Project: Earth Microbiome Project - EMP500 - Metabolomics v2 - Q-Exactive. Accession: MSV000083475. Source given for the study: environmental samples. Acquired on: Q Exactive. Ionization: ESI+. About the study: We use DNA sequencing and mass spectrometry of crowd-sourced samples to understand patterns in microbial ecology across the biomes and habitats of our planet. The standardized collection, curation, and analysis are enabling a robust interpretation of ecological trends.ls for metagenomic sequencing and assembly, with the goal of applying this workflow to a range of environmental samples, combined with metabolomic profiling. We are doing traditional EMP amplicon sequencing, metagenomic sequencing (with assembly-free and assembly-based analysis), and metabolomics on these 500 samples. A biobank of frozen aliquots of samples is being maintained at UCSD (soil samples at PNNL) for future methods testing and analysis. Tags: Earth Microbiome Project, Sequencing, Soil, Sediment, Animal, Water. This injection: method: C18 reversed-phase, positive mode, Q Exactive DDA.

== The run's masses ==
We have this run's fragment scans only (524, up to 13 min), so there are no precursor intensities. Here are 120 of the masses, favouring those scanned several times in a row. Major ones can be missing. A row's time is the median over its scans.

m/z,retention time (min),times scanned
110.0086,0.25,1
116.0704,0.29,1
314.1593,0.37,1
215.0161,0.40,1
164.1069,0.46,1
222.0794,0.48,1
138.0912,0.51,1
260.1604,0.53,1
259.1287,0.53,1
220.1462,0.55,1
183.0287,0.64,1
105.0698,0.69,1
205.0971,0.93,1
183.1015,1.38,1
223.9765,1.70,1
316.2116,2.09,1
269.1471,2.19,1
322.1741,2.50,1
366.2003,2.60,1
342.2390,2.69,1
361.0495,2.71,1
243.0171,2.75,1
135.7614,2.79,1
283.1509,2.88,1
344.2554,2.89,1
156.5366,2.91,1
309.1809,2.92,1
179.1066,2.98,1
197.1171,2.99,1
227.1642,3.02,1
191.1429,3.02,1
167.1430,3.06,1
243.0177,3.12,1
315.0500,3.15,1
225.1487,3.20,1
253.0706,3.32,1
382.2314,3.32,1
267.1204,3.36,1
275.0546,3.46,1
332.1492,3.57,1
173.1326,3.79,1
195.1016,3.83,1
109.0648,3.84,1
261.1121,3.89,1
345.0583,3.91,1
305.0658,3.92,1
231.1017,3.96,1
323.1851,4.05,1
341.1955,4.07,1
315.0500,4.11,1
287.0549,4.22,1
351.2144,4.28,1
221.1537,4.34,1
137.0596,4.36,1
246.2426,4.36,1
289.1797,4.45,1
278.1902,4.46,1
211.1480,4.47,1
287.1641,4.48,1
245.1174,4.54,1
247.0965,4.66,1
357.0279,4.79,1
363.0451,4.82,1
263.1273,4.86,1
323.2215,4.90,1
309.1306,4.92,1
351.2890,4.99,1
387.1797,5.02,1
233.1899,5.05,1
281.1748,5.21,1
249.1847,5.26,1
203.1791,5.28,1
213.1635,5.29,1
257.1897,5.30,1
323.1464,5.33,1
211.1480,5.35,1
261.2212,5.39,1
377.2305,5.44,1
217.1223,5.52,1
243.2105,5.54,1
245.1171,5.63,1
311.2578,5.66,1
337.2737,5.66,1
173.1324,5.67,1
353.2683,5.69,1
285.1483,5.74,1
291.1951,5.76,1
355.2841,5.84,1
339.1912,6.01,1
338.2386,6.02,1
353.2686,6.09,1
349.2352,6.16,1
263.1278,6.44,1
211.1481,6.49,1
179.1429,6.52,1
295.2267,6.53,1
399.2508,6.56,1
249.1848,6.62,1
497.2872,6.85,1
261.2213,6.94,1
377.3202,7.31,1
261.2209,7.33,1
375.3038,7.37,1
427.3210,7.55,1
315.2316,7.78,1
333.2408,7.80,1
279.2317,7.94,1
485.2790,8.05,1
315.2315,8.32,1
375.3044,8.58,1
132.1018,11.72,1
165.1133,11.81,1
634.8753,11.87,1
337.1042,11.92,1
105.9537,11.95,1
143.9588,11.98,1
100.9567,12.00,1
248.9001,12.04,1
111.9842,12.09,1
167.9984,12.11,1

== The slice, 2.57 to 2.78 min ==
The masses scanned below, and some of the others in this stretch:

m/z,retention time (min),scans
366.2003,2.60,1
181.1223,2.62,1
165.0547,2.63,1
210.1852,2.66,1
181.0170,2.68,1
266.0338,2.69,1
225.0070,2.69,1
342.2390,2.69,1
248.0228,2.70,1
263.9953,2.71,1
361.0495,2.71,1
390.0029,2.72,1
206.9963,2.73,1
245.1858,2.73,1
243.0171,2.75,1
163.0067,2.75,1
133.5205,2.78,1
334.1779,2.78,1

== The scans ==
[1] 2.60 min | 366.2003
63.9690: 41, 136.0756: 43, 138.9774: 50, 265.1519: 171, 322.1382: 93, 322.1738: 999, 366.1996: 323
Likely formula C16H29N3O5 ([M+Na]+, ion C16H29N3NaO5+). This scan alone may not settle the call.
Fragment ions:
  136.0756 C8H10NO+
  265.1519 C12H22N2NaO3+
  322.1738 C14H25N3NaO4+ loss of C2H4O
  366.1996 precursor

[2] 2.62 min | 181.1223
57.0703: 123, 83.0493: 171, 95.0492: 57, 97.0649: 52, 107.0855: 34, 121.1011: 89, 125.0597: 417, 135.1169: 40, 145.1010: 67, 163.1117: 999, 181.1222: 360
Likely formula C11H16O2 ([M+H]+, ion C11H17O2+).
Ranked candidates for C11H16O2 [M+H]+:
  0.06 3-methyl-1-(7-oxabicyclo[2.2.1]heptan-2-yl)but-2-en-1-one, CC(C)=CC(=O)C1CC2CCC1O2
  0.06 2,2-dimethyl-5,6,7,8-tetrahydro-3H-chromen-4-one, CC1(C)CC(=O)C2=C(CCCC2)O1
  0.03 CC(C)=CC(=O)CC1CCCC1=O (in silico)
  0.85 other
Fragment ions:
  57.0703 C4H9+
  83.0493 C5H7O+ loss of C6H10O
  95.0492 C6H7O+ loss of C5H10O
  97.0649 C6H9O+ loss of C5H8O
  121.1011 C9H13+ loss of C2H4O2
  125.0597 C7H9O2+ loss of C4H8
  135.1169 C10H15+ loss of CH2O2
  145.1010 C11H13+ loss of 2 H2O
  163.1117 C11H15O+ loss of H2O
  181.1222 precursor

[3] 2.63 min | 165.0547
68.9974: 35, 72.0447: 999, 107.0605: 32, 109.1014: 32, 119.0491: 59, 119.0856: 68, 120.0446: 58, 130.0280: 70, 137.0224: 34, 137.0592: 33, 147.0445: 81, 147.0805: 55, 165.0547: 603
Composition C9H9O3+; not identified further. This scan alone may not settle the call. Much of the strong signal is not assigned to this ion.

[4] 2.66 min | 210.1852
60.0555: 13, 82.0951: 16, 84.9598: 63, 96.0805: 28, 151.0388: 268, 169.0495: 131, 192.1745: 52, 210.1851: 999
Best ion formula, uncertain: C13H24NO+. Another ion of the same compound would help confirm this.

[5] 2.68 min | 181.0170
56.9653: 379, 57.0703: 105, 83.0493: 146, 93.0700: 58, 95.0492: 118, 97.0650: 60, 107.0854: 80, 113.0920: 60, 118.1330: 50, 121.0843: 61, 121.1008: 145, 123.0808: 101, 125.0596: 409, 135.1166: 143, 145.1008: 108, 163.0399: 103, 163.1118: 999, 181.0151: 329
Small ions: 83.0493 C5H7O+.

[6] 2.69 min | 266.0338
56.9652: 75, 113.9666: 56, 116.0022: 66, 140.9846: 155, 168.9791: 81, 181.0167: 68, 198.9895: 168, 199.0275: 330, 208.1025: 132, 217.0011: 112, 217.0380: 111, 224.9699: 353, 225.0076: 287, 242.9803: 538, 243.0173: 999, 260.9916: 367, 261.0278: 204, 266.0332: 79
Likely metal adduct ion.

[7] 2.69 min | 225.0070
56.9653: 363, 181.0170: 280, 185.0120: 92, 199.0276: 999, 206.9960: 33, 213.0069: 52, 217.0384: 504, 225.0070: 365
Likely calcium adduct ion: CaC8H9O5+.

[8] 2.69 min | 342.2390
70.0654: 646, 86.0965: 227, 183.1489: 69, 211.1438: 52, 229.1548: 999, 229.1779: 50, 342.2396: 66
[M+H]+ of diprotin A (C17H31N3O4); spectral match. CCC(C)C(N)C(=O)N1CCCC1C(=O)NC(C(=O)O)C(C)CC Isomers are not excluded. Belongs to Organic acids and derivatives / Carboxylic acids and derivatives.
Fragment ions:
  70.0654 C4H8N+
  86.0965 C5H12N+
  183.1489 C10H19N2O+
  211.1438 C11H19N2O2+
  229.1548 C11H21N2O3+
  342.2396 precursor

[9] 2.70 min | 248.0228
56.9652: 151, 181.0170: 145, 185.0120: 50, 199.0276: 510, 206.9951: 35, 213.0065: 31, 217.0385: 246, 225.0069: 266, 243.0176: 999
Likely metal adduct ion.

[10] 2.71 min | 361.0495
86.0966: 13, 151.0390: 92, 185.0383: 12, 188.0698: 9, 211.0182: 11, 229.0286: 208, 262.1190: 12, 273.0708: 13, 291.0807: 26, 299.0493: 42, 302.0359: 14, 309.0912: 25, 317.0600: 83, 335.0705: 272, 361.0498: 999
Likely metal adduct ion.

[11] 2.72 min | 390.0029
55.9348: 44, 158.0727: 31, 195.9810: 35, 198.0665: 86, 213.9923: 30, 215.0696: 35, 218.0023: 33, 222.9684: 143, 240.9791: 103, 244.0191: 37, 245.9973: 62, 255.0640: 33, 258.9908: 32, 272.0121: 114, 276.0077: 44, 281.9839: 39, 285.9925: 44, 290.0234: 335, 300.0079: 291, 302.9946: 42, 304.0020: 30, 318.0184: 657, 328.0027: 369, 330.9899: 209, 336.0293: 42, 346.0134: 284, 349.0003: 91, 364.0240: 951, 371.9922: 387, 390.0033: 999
Neutral losses: H2O to 371.9922, CO2 to 346.0134.

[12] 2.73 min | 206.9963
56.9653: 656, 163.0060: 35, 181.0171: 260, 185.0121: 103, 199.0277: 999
Likely calcium adduct ion: CaC8H7O4+.

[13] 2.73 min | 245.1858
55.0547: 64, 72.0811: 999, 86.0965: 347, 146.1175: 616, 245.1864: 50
Likely formula C12H24N2O3 ([M+H]+, ion C12H25N2O3+). Likely class: Carboxylic acids and derivatives.
Fragment ions:
  55.0547 C4H7+
  72.0811 C4H10N+
  86.0965 C5H12N+
  146.1175 C7H16NO2+ loss of C5H9NO
  245.1864 precursor

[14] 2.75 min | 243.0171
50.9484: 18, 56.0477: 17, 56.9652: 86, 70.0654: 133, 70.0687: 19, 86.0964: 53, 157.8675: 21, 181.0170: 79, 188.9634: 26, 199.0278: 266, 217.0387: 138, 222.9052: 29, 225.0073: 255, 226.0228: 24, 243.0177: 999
Neutral losses: H2O to 225.0073, CO2 to 199.0278.

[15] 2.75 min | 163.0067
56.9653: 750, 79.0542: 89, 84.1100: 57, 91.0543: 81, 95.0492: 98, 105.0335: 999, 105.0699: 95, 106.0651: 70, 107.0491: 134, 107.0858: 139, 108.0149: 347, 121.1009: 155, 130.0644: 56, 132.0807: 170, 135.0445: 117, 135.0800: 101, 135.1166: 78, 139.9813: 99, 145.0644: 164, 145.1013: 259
Not annotated.

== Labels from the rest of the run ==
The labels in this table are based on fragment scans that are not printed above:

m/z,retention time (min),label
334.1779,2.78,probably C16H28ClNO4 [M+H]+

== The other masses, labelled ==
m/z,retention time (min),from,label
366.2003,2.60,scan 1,probably C16H29N3O5 [M+Na]+
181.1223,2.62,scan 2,probably C11H16O2 [M+H]+
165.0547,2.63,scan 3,probably C9H9O3+ (the spectrum may be mixed)
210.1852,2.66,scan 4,tentatively C13H24NO+
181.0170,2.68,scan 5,unassigned
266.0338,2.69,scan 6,probably a metal adduct ion
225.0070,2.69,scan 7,probably a calcium adduct ion
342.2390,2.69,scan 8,"putatively diprotin A or an isomer, C17H31N3O4 [M+H]+"
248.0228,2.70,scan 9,probably a metal adduct ion
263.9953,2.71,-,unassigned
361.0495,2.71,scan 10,probably a metal adduct ion
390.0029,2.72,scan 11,unassigned
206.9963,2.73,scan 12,probably a calcium adduct ion
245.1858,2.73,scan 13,probably C12H24N2O3 [M+H]+
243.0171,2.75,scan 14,unassigned
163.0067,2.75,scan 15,unassigned
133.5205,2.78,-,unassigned